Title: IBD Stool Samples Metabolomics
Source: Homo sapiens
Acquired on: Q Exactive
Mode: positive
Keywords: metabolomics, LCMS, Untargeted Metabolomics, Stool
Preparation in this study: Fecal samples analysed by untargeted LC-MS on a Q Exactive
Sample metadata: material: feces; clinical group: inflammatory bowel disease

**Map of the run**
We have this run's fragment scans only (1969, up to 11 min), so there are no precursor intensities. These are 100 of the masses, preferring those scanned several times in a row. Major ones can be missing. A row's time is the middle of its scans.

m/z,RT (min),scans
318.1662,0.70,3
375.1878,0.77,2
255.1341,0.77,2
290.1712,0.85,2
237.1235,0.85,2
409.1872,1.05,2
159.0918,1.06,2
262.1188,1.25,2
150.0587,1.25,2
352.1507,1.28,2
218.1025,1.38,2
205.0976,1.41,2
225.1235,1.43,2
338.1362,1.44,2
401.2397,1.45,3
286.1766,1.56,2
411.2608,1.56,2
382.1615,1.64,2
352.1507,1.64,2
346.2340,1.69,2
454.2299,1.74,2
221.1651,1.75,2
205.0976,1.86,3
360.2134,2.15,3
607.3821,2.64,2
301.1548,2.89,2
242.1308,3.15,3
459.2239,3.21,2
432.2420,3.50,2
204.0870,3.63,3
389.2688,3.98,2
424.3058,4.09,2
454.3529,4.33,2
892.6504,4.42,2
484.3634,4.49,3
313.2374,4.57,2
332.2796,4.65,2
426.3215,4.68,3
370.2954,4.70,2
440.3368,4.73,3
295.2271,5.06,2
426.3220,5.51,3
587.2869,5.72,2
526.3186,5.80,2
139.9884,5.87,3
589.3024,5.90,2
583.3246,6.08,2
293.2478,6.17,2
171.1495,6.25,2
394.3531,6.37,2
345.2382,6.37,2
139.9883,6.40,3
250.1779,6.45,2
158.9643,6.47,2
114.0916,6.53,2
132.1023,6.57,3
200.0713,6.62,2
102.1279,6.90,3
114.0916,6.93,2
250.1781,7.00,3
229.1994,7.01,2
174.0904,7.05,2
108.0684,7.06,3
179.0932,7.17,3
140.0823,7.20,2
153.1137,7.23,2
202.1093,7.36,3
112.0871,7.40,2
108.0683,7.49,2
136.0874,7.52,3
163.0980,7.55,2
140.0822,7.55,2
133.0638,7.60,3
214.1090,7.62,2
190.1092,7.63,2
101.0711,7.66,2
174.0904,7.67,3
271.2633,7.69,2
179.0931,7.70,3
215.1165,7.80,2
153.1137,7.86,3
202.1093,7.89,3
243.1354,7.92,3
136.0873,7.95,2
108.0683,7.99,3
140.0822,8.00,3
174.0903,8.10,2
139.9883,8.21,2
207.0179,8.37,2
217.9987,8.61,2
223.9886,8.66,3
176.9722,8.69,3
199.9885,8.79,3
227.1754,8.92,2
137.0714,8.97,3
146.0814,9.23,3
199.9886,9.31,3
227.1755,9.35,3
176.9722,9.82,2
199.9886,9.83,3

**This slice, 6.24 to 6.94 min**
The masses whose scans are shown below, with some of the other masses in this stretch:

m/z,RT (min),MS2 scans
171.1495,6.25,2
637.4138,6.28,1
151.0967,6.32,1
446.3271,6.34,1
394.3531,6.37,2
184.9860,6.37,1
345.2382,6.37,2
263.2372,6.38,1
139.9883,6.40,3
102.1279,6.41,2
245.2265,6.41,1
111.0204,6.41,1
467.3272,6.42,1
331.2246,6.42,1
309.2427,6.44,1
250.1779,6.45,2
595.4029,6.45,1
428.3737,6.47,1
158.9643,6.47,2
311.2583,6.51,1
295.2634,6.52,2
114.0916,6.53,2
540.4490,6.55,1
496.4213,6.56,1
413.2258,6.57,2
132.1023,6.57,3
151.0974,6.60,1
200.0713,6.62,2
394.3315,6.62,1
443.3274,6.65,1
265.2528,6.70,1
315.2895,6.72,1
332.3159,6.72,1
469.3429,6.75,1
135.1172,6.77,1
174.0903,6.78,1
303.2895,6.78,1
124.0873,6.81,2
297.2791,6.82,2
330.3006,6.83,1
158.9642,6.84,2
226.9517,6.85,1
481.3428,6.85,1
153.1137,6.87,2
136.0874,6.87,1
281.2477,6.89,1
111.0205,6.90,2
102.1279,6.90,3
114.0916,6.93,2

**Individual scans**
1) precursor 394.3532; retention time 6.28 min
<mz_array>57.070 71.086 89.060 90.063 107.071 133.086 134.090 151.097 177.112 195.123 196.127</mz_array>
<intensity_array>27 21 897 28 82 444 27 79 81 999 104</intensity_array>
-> C21H48NO5+; most likely C21H44O5 as [M+NH4]+. No structure assigned. Confidence 0.98. Class: Organooxygen compounds.
Peak assignments: 107.071 = C4H11O3+; 151.097 = C6H15O4+; 195.123 = C8H19O5+
Possible structures for C21H44O5 [M+NH4]+ (probability): 2-[2-[2-(2-tridecoxyethoxy)ethoxy]ethoxy]ethanol, CCCCCCCCCCCCCOCCOCCOCCOCCO: 0.13; 2-[2-[2-(2-tridecan-7-yloxyethoxy)ethoxy]ethoxy]ethanol, CCCCCCC(CCCCCC)OCCOCCOCCOCCO: 0.06; CCCCCCCCCCCC(C)OCCOCCOCCOCCO (in silico): 0.04; other: 0.77

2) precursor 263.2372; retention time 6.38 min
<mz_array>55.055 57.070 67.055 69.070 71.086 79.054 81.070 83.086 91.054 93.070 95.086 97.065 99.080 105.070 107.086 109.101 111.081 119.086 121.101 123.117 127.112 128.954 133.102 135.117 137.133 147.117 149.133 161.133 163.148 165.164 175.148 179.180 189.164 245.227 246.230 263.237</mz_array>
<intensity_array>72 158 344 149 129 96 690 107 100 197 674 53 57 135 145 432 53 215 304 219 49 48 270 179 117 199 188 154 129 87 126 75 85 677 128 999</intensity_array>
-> Composition C18H31O+; not identified further. Confidence 1.00. Class: Fatty Acyls.
Peak assignments: 55.055 = C4H7+; 57.070 = C4H9+; 67.055 = C5H7+; 69.070 = C5H9+; 71.086 = C5H11+; 79.054 = C6H7+; 81.070 = C6H9+; 83.086 = C6H11+; 91.054 = C7H7+; 93.070 = C7H9+; 95.086 = C7H11+; 97.065 = C6H9O+; 99.080 = C6H11O+; 105.070 = C8H9+; 107.086 = C8H11+; 109.101 = C8H13+; 111.081 = C7H11O+; 119.086 = C9H11+; 121.101 = C9H13+; 123.117 = C9H15+; 127.112 = C8H15O+; 133.102 = C10H13+; 135.117 = C10H15+; 137.133 = C10H17+; 147.117 = C11H15+; 149.133 = C11H17+; 161.133 = C12H17+; 163.148 = C12H19+; 165.164 = C12H21+; 175.148 = C13H19+; 179.180 = C13H23+; 189.164 = C14H21+; 245.227 = C18H29+; 263.237 = C18H31O+ precursor

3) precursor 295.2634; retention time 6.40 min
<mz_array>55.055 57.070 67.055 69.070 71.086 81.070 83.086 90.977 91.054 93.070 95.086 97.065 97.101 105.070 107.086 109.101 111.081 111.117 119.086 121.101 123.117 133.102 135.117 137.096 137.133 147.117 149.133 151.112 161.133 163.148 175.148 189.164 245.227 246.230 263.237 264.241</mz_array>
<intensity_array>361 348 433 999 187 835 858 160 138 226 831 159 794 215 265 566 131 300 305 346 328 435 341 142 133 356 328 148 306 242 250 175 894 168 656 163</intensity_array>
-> Composition C19H35O2+; not identified further. Confidence 1.00. Class: Fatty Acyls.
Peak assignments: 55.055 = C4H7+; 57.070 = C4H9+; 67.055 = C5H7+; 69.070 = C5H9+; 71.086 = C5H11+; 81.070 = C6H9+; 83.086 = C6H11+; 91.054 = C7H7+; 93.070 = C7H9+; 95.086 = C7H11+; 97.065 = C6H9O+; 97.101 = C7H13+; 105.070 = C8H9+; 107.086 = C8H11+; 109.101 = C8H13+; 111.081 = C7H11O+; 111.117 = C8H15+; 119.086 = C9H11+; 121.101 = C9H13+; 123.117 = C9H15+; 133.102 = C10H13+; 135.117 = C10H15+; 137.096 = C9H13O+; 137.133 = C10H17+; 147.117 = C11H15+; 149.133 = C11H17+; 151.112 = C10H15O+; 161.133 = C12H17+; 163.148 = C12H19+; 245.227 = C18H29+; 263.237 = C18H31O+

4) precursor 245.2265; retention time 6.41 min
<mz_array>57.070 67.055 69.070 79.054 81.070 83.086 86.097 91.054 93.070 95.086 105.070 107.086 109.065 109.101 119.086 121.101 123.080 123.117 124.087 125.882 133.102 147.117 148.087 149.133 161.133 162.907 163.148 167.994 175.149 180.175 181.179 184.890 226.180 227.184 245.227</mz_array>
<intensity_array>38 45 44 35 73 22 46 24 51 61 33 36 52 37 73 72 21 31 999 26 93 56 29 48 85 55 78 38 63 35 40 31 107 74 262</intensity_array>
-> Composition C18H29+; not identified further. Much of the strong signal is not assigned to this ion.

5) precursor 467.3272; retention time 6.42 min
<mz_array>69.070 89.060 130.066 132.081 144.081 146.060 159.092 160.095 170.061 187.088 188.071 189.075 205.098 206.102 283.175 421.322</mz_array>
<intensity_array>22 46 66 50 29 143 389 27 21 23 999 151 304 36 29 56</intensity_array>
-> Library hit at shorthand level: FA 18:2 amide of tryptophan | C29H42N2O3 | [M+H]+. Class: N-acyl amide.
Peak assignments: 130.066 = C9H8N+; 132.081 = C9H10N+; 144.081 = C10H10N+; 146.060 = C9H8NO+; 159.092 = C10H11N2+; 170.061 = C11H8NO+; 187.088 = C11H11N2O+; 188.071 = C11H10NO2+; 205.098 = C11H13N2O2+; 421.322 = C28H41N2O+

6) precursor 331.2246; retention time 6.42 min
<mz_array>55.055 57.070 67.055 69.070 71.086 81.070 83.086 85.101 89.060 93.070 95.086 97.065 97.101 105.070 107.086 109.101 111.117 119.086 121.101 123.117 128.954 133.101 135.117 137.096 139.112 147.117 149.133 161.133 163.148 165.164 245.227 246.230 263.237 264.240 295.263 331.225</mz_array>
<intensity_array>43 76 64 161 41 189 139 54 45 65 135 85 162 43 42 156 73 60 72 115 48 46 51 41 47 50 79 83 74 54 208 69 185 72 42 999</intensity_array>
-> Composition C19H32NaO3+; not identified further. This ion alone may not settle the call. Confidence 0.90.
Peak assignments: 55.055 = C4H7+; 57.070 = C4H9+; 67.055 = C5H7+; 69.070 = C5H9+; 71.086 = C5H11+; 81.070 = C6H9+; 83.086 = C6H11+; 85.101 = C6H13+; 93.070 = C7H9+; 95.086 = C7H11+; 97.065 = C6H9O+; 97.101 = C7H13+; 105.070 = C8H9+; 107.086 = C8H11+; 109.101 = C8H13+; 111.117 = C8H15+; 119.086 = C9H11+; 121.101 = C9H13+; 123.117 = C9H15+; 133.101 = C10H13+; 135.117 = C10H15+; 137.096 = C9H13O+; 139.112 = C9H15O+; 147.117 = C11H15+; 149.133 = C11H17+; 161.133 = C12H17+; 163.148 = C12H19+; 165.164 = C12H21+; 245.227 = C18H29+; 263.237 = C18H31O+; 331.225 = C19H32NaO3+ precursor

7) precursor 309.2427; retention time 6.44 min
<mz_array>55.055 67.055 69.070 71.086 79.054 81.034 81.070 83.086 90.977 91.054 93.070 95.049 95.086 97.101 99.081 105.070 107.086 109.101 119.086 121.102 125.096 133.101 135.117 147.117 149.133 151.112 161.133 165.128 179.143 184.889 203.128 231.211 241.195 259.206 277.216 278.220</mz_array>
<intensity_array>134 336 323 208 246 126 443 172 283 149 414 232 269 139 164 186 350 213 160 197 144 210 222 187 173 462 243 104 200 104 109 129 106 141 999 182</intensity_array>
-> Probably FA 18:3;O methyl ester, C19H32O3, as [M+H]+. Confidence 0.75.
Peak assignments: 55.055 = C4H7+; 67.055 = C5H7+; 69.070 = C5H9+; 71.086 = C5H11+; 79.054 = C6H7+; 81.034 = C5H5O+; 81.070 = C6H9+; 83.086 = C6H11+; 91.054 = C7H7+; 93.070 = C7H9+; 95.049 = C6H7O+; 95.086 = C7H11+; 97.101 = C7H13+; 99.081 = C6H11O+; 105.070 = C8H9+; 107.086 = C8H11+; 109.101 = C8H13+; 119.086 = C9H11+; 121.102 = C9H13+; 125.096 = C8H13O+; 133.101 = C10H13+; 135.117 = C10H15+; 147.117 = C11H15+; 149.133 = C11H17+; 151.112 = C10H15O+; 161.133 = C12H17+; 165.128 = C11H17O+; 179.143 = C12H19O+; 231.211 = C17H27+; 241.195 = C18H25+; 259.206 = C18H27O+; 277.216 = C18H29O2+

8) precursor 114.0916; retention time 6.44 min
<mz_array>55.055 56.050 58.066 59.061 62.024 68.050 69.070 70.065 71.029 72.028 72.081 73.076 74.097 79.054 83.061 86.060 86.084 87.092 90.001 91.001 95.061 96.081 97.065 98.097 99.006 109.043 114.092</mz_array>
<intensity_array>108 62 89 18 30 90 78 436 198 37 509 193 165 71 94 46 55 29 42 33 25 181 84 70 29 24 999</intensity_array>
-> Composition C6H12NO+; not identified further. Confidence 1.00.
Peak assignments: 55.055 = C4H7+; 56.050 = C3H6N+; 58.066 = C3H8N+; 68.050 = C4H6N+; 69.070 = C5H9+; 70.065 = C4H8N+; 72.081 = C4H10N+; 79.054 = C6H7+; 86.060 = C4H8NO+; 96.081 = C6H10N+; 97.065 = C6H9O+; 114.092 = C6H12NO+ precursor

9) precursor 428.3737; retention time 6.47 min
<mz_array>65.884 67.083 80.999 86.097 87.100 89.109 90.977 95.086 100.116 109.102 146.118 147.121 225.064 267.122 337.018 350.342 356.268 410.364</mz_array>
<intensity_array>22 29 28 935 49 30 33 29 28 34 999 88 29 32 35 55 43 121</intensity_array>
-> Composition C25H50NO4+; not identified further. Confidence 1.00. Class: Carboxylic acids and derivatives.
Peak assignments: 86.097 = C5H12N+; 146.118 = C7H16NO2+; 350.342 = C23H44NO+; 410.364 = C25H48NO3+

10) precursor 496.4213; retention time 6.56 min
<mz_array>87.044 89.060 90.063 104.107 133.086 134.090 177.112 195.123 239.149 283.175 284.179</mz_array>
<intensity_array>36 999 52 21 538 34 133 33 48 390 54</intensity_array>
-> C26H58NO7+; most likely C26H54O7 as [M+NH4]+. No structure assigned. Confidence 0.90. Class: Organooxygen compounds.
Peak assignments: 239.149 = C10H23O6+; 283.175 = C12H27O7+

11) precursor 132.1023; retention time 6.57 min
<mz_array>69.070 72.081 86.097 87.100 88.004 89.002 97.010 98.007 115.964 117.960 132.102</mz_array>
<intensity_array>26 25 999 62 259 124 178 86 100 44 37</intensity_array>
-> C6H14NO2+; most likely C6H13NO2 as [M+H]+. No structure assigned. Confidence 1.00. Class: Carboxylic acids and derivatives.
Peak assignments: 86.097 = C5H12N+; 132.102 = C6H14NO2+ precursor
Possible structures for C6H13NO2 [M+H]+ (probability): Leucine, CC(C)CC(N)C(=O)O: 0.13; Isoleucine, CCC(C)C(N)C(=O)O: 0.06; Norleucine, CCCCC(N)C(=O)O: 0.04; other: 0.77

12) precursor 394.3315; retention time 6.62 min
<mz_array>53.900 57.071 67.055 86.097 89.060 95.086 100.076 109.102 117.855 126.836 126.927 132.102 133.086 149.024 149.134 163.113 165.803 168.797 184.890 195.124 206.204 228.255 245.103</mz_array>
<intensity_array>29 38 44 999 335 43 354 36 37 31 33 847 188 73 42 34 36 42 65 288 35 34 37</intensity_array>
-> C24H43NO3, [M+H]+: FA 18:2 amide of leucine or an isomer (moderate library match). Compound class: N-acyl amide.
Peak assignments: 86.097 = C5H12N+; 95.086 = C7H11+; 109.102 = C8H13+; 132.102 = C6H14NO2+

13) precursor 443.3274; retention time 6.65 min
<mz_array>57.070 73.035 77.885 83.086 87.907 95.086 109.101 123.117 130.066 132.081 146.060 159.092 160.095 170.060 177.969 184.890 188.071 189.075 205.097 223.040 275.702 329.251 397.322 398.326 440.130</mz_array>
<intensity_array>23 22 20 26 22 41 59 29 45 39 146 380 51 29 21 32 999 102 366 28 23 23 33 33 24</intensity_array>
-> Neutral formula C27H42N2O3 ([M+H]+); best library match C16:0 N-Acyl Tryptophan, SMILES CCCCCCCCCCCCCCCC(=O)NC(Cc1c[nH]c2ccccc12)C(=O)O. Chain, branch and double-bond positions are not determined. (Carboxylic acids and derivatives).
Peak assignments: 83.086 = C6H11+; 95.086 = C7H11+; 109.101 = C8H13+; 130.066 = C9H8N+; 132.081 = C9H10N+; 146.060 = C9H8NO+; 159.092 = C10H11N2+; 170.060 = C11H8NO+; 188.071 = C11H10NO2+; 205.097 = C11H13N2O2+; 397.322 = C26H41N2O+

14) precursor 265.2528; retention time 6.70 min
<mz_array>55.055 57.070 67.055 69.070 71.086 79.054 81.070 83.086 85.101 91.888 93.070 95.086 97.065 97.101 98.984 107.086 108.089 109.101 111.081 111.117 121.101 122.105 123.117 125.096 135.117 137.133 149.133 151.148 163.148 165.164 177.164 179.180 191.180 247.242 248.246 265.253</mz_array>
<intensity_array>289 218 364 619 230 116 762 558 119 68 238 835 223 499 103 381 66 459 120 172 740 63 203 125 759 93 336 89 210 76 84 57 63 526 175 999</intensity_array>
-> Composition C18H33O+; not identified further. Confidence 1.00. Class: Fatty Acyls.
Peak assignments: 55.055 = C4H7+; 57.070 = C4H9+; 67.055 = C5H7+; 69.070 = C5H9+; 71.086 = C5H11+; 79.054 = C6H7+; 81.070 = C6H9+; 83.086 = C6H11+; 85.101 = C6H13+; 93.070 = C7H9+; 95.086 = C7H11+; 97.065 = C6H9O+; 97.101 = C7H13+; 107.086 = C8H11+; 109.101 = C8H13+; 111.081 = C7H11O+; 111.117 = C8H15+; 121.101 = C9H13+; 123.117 = C9H15+; 125.096 = C8H13O+; 135.117 = C10H15+; 137.133 = C10H17+; 149.133 = C11H17+; 151.148 = C11H19+; 163.148 = C12H19+; 165.164 = C12H21+; 177.164 = C13H21+; 179.180 = C13H23+; 191.180 = C14H23+; 247.242 = C18H31+; 265.253 = C18H33O+ precursor

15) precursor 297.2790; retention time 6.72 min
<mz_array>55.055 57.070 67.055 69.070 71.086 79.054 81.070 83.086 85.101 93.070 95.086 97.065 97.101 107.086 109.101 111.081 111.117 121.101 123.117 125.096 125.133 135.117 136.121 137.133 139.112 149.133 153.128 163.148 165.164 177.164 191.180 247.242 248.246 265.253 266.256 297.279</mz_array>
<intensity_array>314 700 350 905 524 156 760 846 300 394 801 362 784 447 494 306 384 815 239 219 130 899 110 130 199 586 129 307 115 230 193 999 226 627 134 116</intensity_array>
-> Composition C19H37O2+; not identified further. Confidence 1.00. Class: Fatty Acyls.
Peak assignments: 55.055 = C4H7+; 57.070 = C4H9+; 67.055 = C5H7+; 69.070 = C5H9+; 71.086 = C5H11+; 79.054 = C6H7+; 81.070 = C6H9+; 83.086 = C6H11+; 85.101 = C6H13+; 93.070 = C7H9+; 95.086 = C7H11+; 97.065 = C6H9O+; 97.101 = C7H13+; 107.086 = C8H11+; 109.101 = C8H13+; 111.081 = C7H11O+; 111.117 = C8H15+; 121.101 = C9H13+; 123.117 = C9H15+; 125.096 = C8H13O+; 125.133 = C9H17+; 135.117 = C10H15+; 137.133 = C10H17+; 139.112 = C9H15O+; 149.133 = C11H17+; 153.128 = C10H17O+; 163.148 = C12H19+; 165.164 = C12H21+; 247.242 = C18H31+; 265.253 = C18H33O+; 297.279 = C19H37O2+ precursor

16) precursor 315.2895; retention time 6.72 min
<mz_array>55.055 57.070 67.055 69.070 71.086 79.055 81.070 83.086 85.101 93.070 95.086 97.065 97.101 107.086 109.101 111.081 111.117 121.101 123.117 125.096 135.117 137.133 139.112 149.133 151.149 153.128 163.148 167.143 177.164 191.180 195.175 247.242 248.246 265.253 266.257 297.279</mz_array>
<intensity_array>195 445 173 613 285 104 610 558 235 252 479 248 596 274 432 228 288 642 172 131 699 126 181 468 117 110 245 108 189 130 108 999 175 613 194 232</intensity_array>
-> C19H39O3+; most likely C19H38O3 as [M+H]+. No structure assigned. Confidence 0.95. Class: Fatty Acyls.
Peak assignments: 55.055 = C4H7+; 57.070 = C4H9+; 67.055 = C5H7+; 69.070 = C5H9+; 71.086 = C5H11+; 79.055 = C6H7+; 81.070 = C6H9+; 83.086 = C6H11+; 85.101 = C6H13+; 93.070 = C7H9+; 95.086 = C7H11+; 97.065 = C6H9O+; 97.101 = C7H13+; 107.086 = C8H11+; 109.101 = C8H13+; 111.081 = C7H11O+; 111.117 = C8H15+; 121.101 = C9H13+; 123.117 = C9H15+; 125.096 = C8H13O+; 135.117 = C10H15+; 137.133 = C10H17+; 139.112 = C9H15O+; 149.133 = C11H17+; 151.149 = C11H19+; 153.128 = C10H17O+; 163.148 = C12H19+; 167.143 = C11H19O+; 247.242 = C18H31+; 265.253 = C18H33O+; 297.279 = C19H37O2+

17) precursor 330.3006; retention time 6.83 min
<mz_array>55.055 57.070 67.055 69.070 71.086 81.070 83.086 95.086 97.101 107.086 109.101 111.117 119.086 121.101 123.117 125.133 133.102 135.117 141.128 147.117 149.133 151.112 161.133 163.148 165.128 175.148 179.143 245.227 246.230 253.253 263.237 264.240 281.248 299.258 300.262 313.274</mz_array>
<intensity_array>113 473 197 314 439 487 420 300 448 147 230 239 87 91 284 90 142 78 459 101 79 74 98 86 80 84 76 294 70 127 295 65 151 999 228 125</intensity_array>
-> Composition C19H40NO3+; not identified further. Confidence 1.00. Class: Fatty Acyls.
Peak assignments: 55.055 = C4H7+; 57.070 = C4H9+; 67.055 = C5H7+; 69.070 = C5H9+; 71.086 = C5H11+; 81.070 = C6H9+; 83.086 = C6H11+; 95.086 = C7H11+; 97.101 = C7H13+; 107.086 = C8H11+; 109.101 = C8H13+; 111.117 = C8H15+; 119.086 = C9H11+; 121.101 = C9H13+; 123.117 = C9H15+; 125.133 = C9H17+; 133.102 = C10H13+; 135.117 = C10H15+; 141.128 = C9H17O+; 147.117 = C11H15+; 149.133 = C11H17+; 151.112 = C10H15O+; 161.133 = C12H17+; 163.148 = C12H19+; 165.128 = C11H17O+; 175.148 = C13H19+; 179.143 = C12H19O+; 245.227 = C18H29+; 253.253 = C17H33O+; 263.237 = C18H31O+; 281.248 = C18H33O2+; 299.258 = C18H35O3+; 313.274 = C19H37O3+

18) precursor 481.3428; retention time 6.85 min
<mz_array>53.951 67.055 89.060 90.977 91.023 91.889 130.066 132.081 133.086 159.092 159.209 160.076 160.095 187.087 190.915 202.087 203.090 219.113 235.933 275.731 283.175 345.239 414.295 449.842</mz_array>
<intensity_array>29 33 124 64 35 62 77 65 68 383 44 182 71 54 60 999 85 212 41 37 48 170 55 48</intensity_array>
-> Candidate ion formulas, none certain: C30H45N2O3+ 0.46. Fragments with one fitting formula: 159.092 C10H11N2+, 133.086 C6H13O3+, 132.081 C9H10N+, 130.066 C9H8N+, 89.060 C4H9O2+. Commonly read as 159.092 (tryptophan immonium), though other structures fit.

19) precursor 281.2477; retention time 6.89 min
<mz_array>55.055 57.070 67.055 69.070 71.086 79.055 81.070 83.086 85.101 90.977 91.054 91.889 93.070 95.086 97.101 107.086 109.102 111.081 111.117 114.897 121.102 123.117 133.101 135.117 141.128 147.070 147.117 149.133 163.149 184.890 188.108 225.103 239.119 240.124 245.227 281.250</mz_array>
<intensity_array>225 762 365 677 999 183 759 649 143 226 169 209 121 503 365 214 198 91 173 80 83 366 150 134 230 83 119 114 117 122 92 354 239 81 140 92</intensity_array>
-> Composition C18H33O2+; not identified further. Confidence 1.00. Class: Fatty Acyls.
Peak assignments: 55.055 = C4H7+; 57.070 = C4H9+; 67.055 = C5H7+; 69.070 = C5H9+; 71.086 = C5H11+; 79.055 = C6H7+; 81.070 = C6H9+; 83.086 = C6H11+; 85.101 = C6H13+; 91.054 = C7H7+; 93.070 = C7H9+; 95.086 = C7H11+; 97.101 = C7H13+; 107.086 = C8H11+; 109.102 = C8H13+; 111.081 = C7H11O+; 111.117 = C8H15+; 121.102 = C9H13+; 123.117 = C9H15+; 133.101 = C10H13+; 135.117 = C10H15+; 141.128 = C9H17O+; 147.117 = C11H15+; 149.133 = C11H17+; 163.149 = C12H19+; 245.227 = C18H29+; 281.250 = C18H33O2+ precursor

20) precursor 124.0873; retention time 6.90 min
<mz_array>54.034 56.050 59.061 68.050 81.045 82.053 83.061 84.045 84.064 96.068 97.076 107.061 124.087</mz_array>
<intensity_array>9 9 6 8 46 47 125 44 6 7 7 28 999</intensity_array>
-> Composition C6H10N3+; not identified further. Confidence 1.00.
Peak assignments: 54.034 = C3H4N+; 56.050 = C3H6N+; 59.061 = C2H7N2+; 68.050 = C4H6N+; 81.045 = C4H5N2+; 83.061 = C4H7N2+; 97.076 = C5H9N2+; 107.061 = C6H7N2+; 124.087 = C6H10N3+ precursor

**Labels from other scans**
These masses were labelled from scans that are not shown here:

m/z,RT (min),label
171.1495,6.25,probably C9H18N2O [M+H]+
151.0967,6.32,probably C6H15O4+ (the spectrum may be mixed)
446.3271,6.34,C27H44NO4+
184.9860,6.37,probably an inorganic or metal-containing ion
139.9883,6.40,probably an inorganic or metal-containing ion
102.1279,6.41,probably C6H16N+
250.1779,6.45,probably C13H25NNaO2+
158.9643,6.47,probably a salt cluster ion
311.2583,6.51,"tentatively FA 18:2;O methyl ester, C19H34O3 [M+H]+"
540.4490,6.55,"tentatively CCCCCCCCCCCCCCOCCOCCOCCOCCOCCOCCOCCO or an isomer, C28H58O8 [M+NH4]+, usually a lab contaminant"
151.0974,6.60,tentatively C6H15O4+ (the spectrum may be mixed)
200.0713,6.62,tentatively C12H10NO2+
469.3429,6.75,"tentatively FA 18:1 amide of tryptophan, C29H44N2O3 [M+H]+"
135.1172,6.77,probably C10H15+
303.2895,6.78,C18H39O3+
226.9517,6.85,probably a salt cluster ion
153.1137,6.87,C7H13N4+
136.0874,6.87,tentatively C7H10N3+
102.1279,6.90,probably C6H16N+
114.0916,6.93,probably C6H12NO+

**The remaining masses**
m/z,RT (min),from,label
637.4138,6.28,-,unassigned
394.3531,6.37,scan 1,"probably C21H44O5 [M+NH4]+, in a PEG-type series, so probably a contaminant"
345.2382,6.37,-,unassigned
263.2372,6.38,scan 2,C18H31O+
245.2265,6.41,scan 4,probably C18H29+ (the spectrum may be mixed)
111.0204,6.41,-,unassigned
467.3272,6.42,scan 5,"putatively FA 18:2 amide of tryptophan, C29H42N2O3 [M+H]+"
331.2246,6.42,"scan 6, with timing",probably [M+Na]+ of the molecule that gives 309.2427 (likely FA 18:3;O methyl ester)
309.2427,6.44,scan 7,"likely FA 18:3;O methyl ester, C19H32O3 [M+H]+"
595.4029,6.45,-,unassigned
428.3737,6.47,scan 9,C25H50NO4+
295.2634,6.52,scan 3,C19H35O2+
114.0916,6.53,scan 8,C6H12NO+
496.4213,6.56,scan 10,"probably C26H54O7 [M+NH4]+, in a PEG-type series, so probably a contaminant"
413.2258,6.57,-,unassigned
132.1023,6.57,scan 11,probably C6H13NO2 [M+H]+
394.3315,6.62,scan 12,"tentatively FA 18:2 amide of leucine or an isomer, C24H43NO3 [M+H]+"
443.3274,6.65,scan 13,"putatively C16:0 N-Acyl Tryptophan or an isomer, C27H42N2O3 [M+H]+"
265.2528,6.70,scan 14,C18H33O+
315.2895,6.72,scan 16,probably C19H38O3 [M+H]+
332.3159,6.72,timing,probably [M+NH4]+ of the molecule that gives 315.2895 (C19H38O3)
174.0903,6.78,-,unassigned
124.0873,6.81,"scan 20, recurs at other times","C6H10N3+ (perhaps background, or a peak's tail)"
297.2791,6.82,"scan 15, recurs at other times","C19H37O2+ (perhaps background, or a peak's tail)"
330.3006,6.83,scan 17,C19H40NO3+
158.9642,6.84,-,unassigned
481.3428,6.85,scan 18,unassigned
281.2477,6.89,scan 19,C18H33O2+
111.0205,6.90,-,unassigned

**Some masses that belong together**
- At 6.44 min, 2 masses probably come from one molecule, likely FA 18:3;O methyl ester (C19H32O3): 309.2427 [M+H]+ and 331.2246 [M+Na]+.
- At 6.72 min, 2 masses probably come from one molecule, C19H38O3: 315.2895 [M+H]+ and 332.3159 [M+NH4]+.